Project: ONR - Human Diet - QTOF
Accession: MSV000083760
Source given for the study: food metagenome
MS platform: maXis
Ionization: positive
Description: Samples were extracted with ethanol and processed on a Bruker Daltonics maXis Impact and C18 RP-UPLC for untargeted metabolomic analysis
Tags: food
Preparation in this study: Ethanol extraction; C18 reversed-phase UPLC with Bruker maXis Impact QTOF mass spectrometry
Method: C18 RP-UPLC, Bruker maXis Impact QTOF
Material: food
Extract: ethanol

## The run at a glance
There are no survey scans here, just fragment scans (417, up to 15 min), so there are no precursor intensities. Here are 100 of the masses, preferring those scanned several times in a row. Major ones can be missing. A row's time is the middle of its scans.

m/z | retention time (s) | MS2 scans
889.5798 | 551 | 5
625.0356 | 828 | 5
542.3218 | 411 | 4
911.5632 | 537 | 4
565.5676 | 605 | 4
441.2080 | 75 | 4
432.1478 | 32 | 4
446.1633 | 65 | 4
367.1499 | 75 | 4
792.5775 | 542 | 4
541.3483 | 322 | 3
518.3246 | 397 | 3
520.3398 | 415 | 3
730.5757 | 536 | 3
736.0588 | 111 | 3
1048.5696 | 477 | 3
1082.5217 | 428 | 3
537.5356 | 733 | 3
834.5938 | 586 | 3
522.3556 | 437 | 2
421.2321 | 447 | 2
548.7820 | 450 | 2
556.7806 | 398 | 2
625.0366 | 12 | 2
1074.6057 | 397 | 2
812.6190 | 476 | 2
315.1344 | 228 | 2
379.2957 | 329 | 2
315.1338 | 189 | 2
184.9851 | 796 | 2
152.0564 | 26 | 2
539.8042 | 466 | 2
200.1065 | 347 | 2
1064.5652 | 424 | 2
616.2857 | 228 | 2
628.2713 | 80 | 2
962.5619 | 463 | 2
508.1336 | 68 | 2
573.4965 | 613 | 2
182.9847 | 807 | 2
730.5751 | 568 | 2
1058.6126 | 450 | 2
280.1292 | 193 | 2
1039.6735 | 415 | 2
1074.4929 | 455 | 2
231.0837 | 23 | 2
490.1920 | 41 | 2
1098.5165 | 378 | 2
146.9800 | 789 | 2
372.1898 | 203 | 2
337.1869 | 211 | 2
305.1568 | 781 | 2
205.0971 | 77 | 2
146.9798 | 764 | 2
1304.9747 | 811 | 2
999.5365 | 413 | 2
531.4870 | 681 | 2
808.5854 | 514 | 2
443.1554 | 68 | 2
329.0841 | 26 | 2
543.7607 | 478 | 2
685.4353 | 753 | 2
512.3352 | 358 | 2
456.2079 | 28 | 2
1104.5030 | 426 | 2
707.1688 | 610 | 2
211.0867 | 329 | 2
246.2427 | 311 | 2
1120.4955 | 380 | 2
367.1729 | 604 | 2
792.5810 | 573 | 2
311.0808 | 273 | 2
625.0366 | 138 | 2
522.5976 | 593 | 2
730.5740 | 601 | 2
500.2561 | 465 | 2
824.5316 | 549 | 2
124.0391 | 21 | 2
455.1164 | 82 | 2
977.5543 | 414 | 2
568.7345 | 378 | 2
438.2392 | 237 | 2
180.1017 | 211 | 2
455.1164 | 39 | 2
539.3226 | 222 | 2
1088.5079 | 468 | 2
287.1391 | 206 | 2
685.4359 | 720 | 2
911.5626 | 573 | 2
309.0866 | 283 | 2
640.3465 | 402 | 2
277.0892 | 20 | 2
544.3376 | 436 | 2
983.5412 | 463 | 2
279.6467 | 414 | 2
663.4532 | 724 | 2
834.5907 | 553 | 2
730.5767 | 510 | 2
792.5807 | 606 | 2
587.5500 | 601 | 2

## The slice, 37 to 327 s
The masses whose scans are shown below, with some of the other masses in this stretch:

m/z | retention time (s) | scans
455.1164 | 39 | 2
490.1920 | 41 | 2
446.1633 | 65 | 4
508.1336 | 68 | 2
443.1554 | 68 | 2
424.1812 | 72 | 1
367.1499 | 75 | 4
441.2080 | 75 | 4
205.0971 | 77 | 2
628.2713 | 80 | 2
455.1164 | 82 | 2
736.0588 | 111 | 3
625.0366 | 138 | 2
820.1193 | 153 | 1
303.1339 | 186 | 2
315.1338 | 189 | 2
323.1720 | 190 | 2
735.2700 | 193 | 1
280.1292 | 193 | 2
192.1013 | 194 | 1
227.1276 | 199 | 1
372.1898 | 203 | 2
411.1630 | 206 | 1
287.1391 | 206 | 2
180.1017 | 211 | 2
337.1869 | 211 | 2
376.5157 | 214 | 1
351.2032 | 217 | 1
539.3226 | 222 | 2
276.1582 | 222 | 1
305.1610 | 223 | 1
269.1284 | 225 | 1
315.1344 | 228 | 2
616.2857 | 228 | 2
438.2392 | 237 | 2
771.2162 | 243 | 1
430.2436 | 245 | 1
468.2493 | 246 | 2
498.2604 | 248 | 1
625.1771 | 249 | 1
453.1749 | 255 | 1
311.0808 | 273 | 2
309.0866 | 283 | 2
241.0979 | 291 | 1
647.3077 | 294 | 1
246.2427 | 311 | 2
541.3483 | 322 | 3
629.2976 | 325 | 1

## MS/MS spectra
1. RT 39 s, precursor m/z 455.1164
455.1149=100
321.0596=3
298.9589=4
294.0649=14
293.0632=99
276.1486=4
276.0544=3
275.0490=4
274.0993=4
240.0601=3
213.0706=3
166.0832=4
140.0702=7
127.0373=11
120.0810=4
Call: Ion C18H24NaO12+, likely [M+Na]+ of C18H24O12; structure open. A better scan would help confirm this. Estimated probability 0.89.
Candidates for C18H24O12 [M+Na]+, with the chance of each: Griselinoside, COC(=O)C1=COC(OC2OC(CO)C(O)C(O)C2O)C2C(C(=O)OC)CC(=O)C12 23% | Asperulosidic acid, CC(=O)OCC1=CC(O)C2C(C(=O)O)=COC(OC3OC(CO)C(O)C(O)C3O)C12 8% | none of these 69%
Peak formulas, by exact mass: 127.0373 = C4H8NaO3+ | 293.0632 = C12H14NaO7+ | 455.1149 = C18H24NaO12+ (precursor)

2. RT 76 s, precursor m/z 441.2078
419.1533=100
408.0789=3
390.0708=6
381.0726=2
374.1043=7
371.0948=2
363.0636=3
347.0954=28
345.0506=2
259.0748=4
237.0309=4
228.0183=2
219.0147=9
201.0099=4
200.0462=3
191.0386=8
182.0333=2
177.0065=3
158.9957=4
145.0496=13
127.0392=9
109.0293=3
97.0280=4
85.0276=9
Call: Best ion formula, uncertain: C17H33N2O11+. Much of the strong signal is not assigned to this ion.

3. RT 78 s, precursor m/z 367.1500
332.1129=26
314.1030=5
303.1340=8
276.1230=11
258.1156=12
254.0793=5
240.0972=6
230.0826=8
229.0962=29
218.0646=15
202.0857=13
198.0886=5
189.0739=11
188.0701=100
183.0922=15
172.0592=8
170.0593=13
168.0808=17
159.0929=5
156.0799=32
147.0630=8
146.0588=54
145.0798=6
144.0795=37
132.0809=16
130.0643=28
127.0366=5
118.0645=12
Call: [M+H]+ of C17H22N2O7, probably 1-beta-D-Glucopyranosyl-L-tryptophan, NC(Cc1cn(C2OC(CO)C(O)C(O)C2O)c2ccccc12)C(=O)O. Estimated probability 0.71. Likely class: Nucleoside and nucleotide analogues.
Candidates for C17H22N2O7 [M+H]+, with the chance of each: 1-beta-D-Glucopyranosyl-L-tryptophan, NC(Cc1cn(C2OC(CO)C(O)C(O)C2O)c2ccccc12)C(=O)O 71% | Tryptophan 2-C-mannoside, NC(Cc1c(C2OC(CO)C(O)C(O)C2O)[nH]c2ccccc12)C(=O)O 9% | none of these 20%
Peak formulas, by exact mass: 118.0645 = C8H8N+ | 130.0643 = C9H8N+ indolylmethyl (quinolinium) | 132.0809 = C9H10N+ | 156.0799 = C11H10N+ | 168.0808 = C12H10N+ | 170.0593 = C11H8NO+ | 183.0922 = C12H11N2+ | 188.0701 = C11H10NO2+ | 202.0857 = C12H12NO2+ | 218.0646 = C8H12NO6+ | 229.0962 = C13H13N2O2+ | 276.1230 = C15H18NO4+ (C2H5NO3 lost) | 303.1340 = C16H19N2O4+ (CH2O2 + H2O lost) | 314.1030 = C17H16NO5+ (2 H2O + NH3 lost) | 332.1129 = C17H18NO6+ (H2O + NH3 lost)

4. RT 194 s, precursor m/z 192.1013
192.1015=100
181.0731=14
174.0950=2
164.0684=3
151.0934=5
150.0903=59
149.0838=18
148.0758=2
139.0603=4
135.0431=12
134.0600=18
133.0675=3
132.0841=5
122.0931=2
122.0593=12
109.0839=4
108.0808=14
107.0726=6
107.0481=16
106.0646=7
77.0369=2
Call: Composition C11H14NO2+; not identified further. A better scan would help confirm this. Estimated probability 0.92.
Peak formulas, by exact mass: 106.0646 = C7H8N+ (C4H6O2 lost) | 107.0481 = C7H7O+ (C4H7NO lost) | 108.0808 = C7H10N+ (C4H4O2 lost) | 122.0593 = C7H8NO+ (C4H6O lost) | 134.0600 = C8H8NO+ (C3H6O lost) | 135.0431 = C8H7O2+ (C3H7N lost) | 148.0758 = C9H10NO+ (C2H4O lost) | 149.0838 = C9H11NO+• | 150.0903 = C9H12NO+ (C2H2O lost) | 192.1015 = C11H14NO2+ (precursor)

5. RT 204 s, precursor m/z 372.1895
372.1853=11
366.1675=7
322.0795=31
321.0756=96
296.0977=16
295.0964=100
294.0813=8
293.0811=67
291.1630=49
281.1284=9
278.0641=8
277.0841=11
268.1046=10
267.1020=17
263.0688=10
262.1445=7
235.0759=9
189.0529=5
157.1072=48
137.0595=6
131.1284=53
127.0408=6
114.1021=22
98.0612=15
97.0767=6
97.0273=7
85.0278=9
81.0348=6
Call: Small ions: 131.1284 C5H15N4+, 114.1021 C5H12N3+, 85.0278 C4H5O2+.

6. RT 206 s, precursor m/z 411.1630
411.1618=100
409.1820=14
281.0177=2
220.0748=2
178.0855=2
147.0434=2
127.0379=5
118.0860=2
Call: Composition C18H28NaO9+; not identified further. A better scan would help confirm this.

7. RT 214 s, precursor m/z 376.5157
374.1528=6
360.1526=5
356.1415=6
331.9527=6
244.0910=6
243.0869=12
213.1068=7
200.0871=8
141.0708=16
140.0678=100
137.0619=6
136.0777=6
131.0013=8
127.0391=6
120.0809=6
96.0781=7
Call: Small ions: 127.0391 C6H7O3+, 120.0809 C8H10N+.

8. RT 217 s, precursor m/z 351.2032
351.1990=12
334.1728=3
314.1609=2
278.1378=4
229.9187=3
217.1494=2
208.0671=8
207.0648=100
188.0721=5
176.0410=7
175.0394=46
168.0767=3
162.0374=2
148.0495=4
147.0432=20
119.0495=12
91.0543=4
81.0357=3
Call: Ion C17H27N4O4+, likely [M+H]+ of C17H26N4O4; structure open. Estimated probability 0.83. Likely class: Cinnamic acids and derivatives.
Candidates for C17H26N4O4 [M+H]+, with the chance of each: CNC(=N)NCCCCNC(=O)C=Cc1cc(OC)c(O)c(OC)c1 (in silico) 11% | none of these 89%
Peak formulas, by exact mass: 119.0495 = C8H7O+ | 147.0432 = C9H7O2+ | 175.0394 = C10H7O3+ | 207.0648 = C11H11O4+ | 351.1990 = C17H27N4O4+ (precursor)

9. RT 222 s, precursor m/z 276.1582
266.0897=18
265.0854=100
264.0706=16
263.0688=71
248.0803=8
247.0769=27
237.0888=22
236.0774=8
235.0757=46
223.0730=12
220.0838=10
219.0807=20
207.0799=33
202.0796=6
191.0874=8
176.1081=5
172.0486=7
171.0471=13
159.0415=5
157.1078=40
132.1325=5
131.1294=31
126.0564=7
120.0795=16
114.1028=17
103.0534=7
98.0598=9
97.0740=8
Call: Small ions: 157.1078 C6H13N4O+, 131.1294 C5H15N4+, 103.0534 C8H7+, 98.0598 C5H8NO+.

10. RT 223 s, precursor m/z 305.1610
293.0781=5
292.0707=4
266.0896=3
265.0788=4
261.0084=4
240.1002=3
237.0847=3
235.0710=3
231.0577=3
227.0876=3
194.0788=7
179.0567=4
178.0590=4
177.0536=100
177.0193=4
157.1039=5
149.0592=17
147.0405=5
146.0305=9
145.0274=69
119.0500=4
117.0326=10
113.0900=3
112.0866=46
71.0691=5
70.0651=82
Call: Ion C15H21N4O3+, likely [M+H]+ of C15H20N4O3; structure open. Estimated probability 0.79. Likely class: Cinnamic acids and derivatives.
Candidates for C15H20N4O3 [M+H]+, with the chance of each: COc1cc(C=CC(=O)NC2CCCN2C(=N)N)ccc1O (in silico) 17% | COc1ccc(C=CC(=O)NC2CCCN2C(=N)N)cc1O 6% | none of these 77%
Peak formulas, by exact mass: 70.0651 = C4H8N+ | 112.0866 = C5H10N3+ | 117.0326 = C8H5O+ | 145.0274 = C9H5O2+ | 149.0592 = C9H9O2+ | 177.0536 = C10H9O3+

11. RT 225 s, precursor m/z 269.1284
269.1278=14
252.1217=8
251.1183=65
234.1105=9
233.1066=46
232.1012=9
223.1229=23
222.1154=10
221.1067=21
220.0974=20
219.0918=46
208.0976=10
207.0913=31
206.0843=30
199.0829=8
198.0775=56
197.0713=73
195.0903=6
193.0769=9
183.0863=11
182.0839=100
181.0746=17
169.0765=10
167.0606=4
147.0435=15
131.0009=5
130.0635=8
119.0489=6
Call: [M+H]+ of C16H16N2O2; a weak lead is 5-(9H-pyrido[3,4-b]indol-1-yl)pent-2-ene-1,5-diol, OCC=CCC(O)c1nccc2c1[nH]c1ccccc12 or something close to it. Estimated probability 0.50. Likely class: Harmala alkaloids.
Candidates for C16H16N2O2 [M+H]+, with the chance of each: 5-(9H-pyrido[3,4-b]indol-1-yl)pent-2-ene-1,5-diol, OCC=CCC(O)c1nccc2c1[nH]c1ccccc12 40% | [(2R,5S)-5-(9H-pyrido[3,4-b]indol-1-yl)oxolan-2-yl]methanol, OCC1CCC(c2nccc3c2[nH]c2ccccc23)O1 8% | C=C(CO)CC(O)c1nccc2c1[nH]c1ccccc12 (in silico) 4% | none of these 48%
Peak formulas, by exact mass: 119.0489 = C8H7O+ | 147.0435 = C9H7O2+ | 169.0765 = C11H9N2+ | 182.0839 = C12H10N2+• | 197.0713 = C12H9N2O+ (C4H8O lost) | 198.0775 = C12H10N2O+• | 206.0843 = C14H10N2+• | 207.0913 = C14H11N2+ (C2H6O2 lost) | 219.0918 = C15H11N2+ | 221.1067 = C15H13N2+ (CH4O2 lost) | 223.1229 = C15H15N2+ (CH2O2 lost) | 233.1066 = C16H13N2+ (2 H2O lost) | 251.1183 = C16H15N2O+ (H2O lost) | 269.1278 = C16H17N2O2+ (precursor)

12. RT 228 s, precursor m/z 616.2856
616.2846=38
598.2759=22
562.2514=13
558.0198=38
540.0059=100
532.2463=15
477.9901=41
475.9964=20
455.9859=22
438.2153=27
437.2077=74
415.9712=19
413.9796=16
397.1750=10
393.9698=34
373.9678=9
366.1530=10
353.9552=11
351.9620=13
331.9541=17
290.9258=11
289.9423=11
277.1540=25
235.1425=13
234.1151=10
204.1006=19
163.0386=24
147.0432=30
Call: Precursor loses H2O to 598.2759, 3 H2O to 562.2514.

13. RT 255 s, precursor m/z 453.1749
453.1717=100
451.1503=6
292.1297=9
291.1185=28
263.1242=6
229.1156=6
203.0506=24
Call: Best ion formula, uncertain: C20H30NaO10+. Estimated probability 0.90.
Candidates for C20H30O10 [M+Na]+, with the chance of each: CC(C=CC(=O)O)=CC=CCC(OC1OC(CO)C(O)C(O)C1O)C(C)CC(=O)O 6% | CC=C1C(OC2OC(CO)C(O)C(O)C2O)OC=C(C(C)=O)C1CC(=O)OCCC 4% | none of these 90%
Peak formulas, by exact mass: 263.1242 = C13H20NaO4+ | 291.1185 = C14H20NaO5+ | 292.1297 = C16H20O5+• | 453.1717 = C20H30NaO10+ (precursor)

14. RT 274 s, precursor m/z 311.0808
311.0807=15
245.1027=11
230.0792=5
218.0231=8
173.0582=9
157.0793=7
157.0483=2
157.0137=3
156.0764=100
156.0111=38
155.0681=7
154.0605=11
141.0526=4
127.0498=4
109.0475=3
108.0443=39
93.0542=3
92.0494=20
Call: [M+H]+ of C12H14N4O4S, probably Sulfadimethoxine, COc1cc(NS(=O)(=O)c2ccc(N)cc2)nc(OC)n1. Estimated probability 0.79. Likely class: Benzene and substituted derivatives.
Candidates for C12H14N4O4S [M+H]+, with the chance of each: Sulfadimethoxine, COc1cc(NS(=O)(=O)c2ccc(N)cc2)nc(OC)n1 79% | sulphamoprine, COc1cc(OC)nc(NS(=O)(=O)c2ccc(N)cc2)n1 9% | Sulfadoxine, COc1ncnc(NS(=O)(=O)c2ccc(N)cc2)c1OC 5% | none of these 7%
Peak formulas, by exact mass: 92.0494 = C6H6N+ (piece *c1ccc(N)cc1) | 108.0443 = C6H6NO+ | 154.0605 = C6H8N3O2+ (piece *Nc1cc(OC)nc(OC)n1) | 156.0111 = C6H6NO2S+ (piece *S(=O)(=O)c1ccc(N)cc1) | 156.0764 = C6H10N3O2+ (piece *Nc1cc(OC)nc(OC)n1) | 218.0231 = C6H8N3O4S+ (piece *S(=O)(=O)Nc1cc(OC)nc(OC)n1) | 245.1027 = C12H13N4O2+ (H2O2S lost) | 311.0807 = C12H15N4O4S+ (precursor)

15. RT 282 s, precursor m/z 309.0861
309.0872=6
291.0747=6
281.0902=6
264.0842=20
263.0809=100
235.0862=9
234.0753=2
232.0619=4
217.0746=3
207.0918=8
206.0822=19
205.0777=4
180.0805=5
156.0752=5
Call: [M+H]+ of C17H12N2O4, probably Flazin, O=C(O)c1cc2c([nH]c3ccccc32)c(-c2ccc(CO)o2)n1. Estimated probability 0.81. Likely class: Harmala alkaloids.
Candidates for C17H12N2O4 [M+H]+, with the chance of each: Flazin, O=C(O)c1cc2c([nH]c3ccccc32)c(-c2ccc(CO)o2)n1 81% | none of these 19%
Peak formulas, by exact mass: 180.0805 = C13H10N+ | 207.0918 = C14H11N2+ | 235.0862 = C15H11N2O+ (C2H2O3 lost) | 263.0809 = C16H11N2O2+ (CH2O2 lost) | 291.0747 = C17H11N2O3+ (H2O lost) | 309.0872 = C17H13N2O4+ (precursor)

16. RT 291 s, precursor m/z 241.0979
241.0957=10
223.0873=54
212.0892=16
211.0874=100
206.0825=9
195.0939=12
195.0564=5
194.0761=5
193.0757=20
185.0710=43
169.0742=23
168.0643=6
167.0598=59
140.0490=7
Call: Precursor loses H2O to 223.0873, CH2O to 211.0874.

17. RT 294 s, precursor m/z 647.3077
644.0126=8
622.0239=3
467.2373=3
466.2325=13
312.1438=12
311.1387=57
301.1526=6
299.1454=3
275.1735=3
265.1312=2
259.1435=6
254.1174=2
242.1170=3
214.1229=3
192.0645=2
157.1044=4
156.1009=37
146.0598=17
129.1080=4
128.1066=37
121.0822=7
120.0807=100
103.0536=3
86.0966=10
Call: Small ions: 120.0807 C8H10N+, 86.0966 C5H12N+.

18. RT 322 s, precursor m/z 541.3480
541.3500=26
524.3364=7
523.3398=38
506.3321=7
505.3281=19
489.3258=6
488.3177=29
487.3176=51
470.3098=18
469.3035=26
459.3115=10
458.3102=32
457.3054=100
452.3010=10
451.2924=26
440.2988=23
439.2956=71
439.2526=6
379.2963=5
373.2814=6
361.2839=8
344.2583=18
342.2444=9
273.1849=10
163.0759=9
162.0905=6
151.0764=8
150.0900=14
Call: Ion C28H49N2O8+, likely [M+H]+ of C28H48N2O8; structure open. Estimated probability 0.74.
Peak formulas, by exact mass: 162.0905 = C10H12NO+ | 163.0759 = C10H11O2+ | 273.1849 = C18H25O2+ | 344.2583 = C22H34NO2+ | 361.2839 = C22H37N2O2+ | 379.2963 = C22H39N2O3+ | 439.2956 = C27H39N2O3+ | 451.2924 = C25H41NO6+• | 452.3010 = C25H42NO6+ (C3H7NO2 lost) | 457.3054 = C27H41N2O4+ | 470.3098 = C25H44NO7+ (C3H5NO lost) | 487.3176 = C28H43N2O5+ (3 H2O lost) | 505.3281 = C28H45N2O6+ (2 H2O lost) | 541.3500 = C28H49N2O8+ (precursor)

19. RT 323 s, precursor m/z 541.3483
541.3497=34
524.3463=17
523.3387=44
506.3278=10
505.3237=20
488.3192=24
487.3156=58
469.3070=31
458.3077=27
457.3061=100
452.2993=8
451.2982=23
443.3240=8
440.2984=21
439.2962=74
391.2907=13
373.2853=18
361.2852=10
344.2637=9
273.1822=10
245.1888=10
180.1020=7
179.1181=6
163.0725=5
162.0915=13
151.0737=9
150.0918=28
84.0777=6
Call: Ion C28H49N2O8+, likely [M+H]+ of C28H48N2O8; structure open. Estimated probability 0.74.
Peak formulas, by exact mass: 150.0918 = C9H12NO+ | 162.0915 = C10H12NO+ | 179.1181 = C10H15N2O+ | 180.1020 = C10H14NO2+ | 245.1888 = C17H25O+ | 361.2852 = C22H37N2O2+ | 373.2853 = C23H37N2O2+ | 439.2962 = C27H39N2O3+ | 457.3061 = C27H41N2O4+ | 469.3070 = C28H41N2O4+ | 487.3156 = C28H43N2O5+ (3 H2O lost) | 523.3387 = C28H47N2O7+ (H2O lost) | 524.3463 = C28H48N2O7+• | 541.3497 = C28H49N2O8+ (precursor)

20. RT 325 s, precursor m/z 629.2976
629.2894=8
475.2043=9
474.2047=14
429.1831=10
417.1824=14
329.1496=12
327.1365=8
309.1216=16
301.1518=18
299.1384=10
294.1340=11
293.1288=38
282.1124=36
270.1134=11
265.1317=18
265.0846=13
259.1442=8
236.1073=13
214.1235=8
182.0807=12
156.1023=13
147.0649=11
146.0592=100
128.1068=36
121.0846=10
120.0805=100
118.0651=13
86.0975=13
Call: Small ions: 156.1023 C8H14NO2+, 128.1068 C7H14NO+, 120.0805 C8H10N+, 118.0651 C8H8N+.

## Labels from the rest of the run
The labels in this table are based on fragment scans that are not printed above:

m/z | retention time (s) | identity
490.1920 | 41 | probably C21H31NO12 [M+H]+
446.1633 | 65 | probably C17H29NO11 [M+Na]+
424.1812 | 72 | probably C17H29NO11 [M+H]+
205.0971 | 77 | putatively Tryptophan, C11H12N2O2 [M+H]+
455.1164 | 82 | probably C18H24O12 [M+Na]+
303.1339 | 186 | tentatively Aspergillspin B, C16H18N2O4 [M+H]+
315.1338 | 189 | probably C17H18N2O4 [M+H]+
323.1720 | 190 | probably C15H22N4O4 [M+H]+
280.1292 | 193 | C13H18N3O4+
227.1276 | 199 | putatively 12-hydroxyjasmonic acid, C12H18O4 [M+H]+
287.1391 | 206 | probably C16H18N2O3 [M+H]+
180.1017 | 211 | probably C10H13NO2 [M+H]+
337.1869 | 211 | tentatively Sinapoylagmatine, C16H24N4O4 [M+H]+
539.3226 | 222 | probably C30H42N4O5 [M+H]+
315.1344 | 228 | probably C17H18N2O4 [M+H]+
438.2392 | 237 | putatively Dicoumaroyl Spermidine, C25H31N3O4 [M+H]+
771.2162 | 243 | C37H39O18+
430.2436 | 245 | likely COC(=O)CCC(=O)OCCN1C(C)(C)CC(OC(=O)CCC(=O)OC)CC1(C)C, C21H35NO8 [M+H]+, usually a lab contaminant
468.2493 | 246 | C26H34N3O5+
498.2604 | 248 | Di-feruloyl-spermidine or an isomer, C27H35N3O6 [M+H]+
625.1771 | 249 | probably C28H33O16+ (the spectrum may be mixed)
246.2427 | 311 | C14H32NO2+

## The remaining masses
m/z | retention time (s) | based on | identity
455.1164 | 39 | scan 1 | probably C18H24O12 [M+Na]+
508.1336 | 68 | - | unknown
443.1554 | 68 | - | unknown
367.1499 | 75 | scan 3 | likely 1-beta-D-Glucopyranosyl-L-tryptophan, C17H22N2O7 [M+H]+
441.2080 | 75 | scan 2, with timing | probably [M+NH4]+ of the molecule that gives 424.1812 (C17H29NO11)
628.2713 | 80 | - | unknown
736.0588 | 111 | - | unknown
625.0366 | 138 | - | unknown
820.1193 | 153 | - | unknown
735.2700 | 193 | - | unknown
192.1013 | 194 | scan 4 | probably C11H14NO2+
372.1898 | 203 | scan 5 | unknown
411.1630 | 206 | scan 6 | probably C18H28NaO9+
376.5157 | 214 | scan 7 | unknown
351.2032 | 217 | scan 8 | probably C17H26N4O4 [M+H]+
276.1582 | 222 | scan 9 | unknown
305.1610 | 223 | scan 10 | probably C15H20N4O3 [M+H]+
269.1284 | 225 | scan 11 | tentatively 5-(9H-pyrido[3,4-b]indol-1-yl)pent-2-ene-1,5-diol or an isomer, C16H16N2O2 [M+H]+
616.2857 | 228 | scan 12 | unknown
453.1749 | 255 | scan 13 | tentatively C20H30NaO10+
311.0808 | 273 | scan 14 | likely Sulfadimethoxine, C12H14N4O4S [M+H]+, often an added standard
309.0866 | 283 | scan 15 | likely Flazin, C17H12N2O4 [M+H]+
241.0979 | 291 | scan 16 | unknown
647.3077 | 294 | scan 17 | unknown
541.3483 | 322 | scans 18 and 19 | probably C28H48N2O8 [M+H]+
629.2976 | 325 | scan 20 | unknown

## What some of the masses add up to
- At 72 s, 2 masses probably come from one molecule, C17H29NO11: 424.1812 [M+H]+ and 441.2080 [M+NH4]+.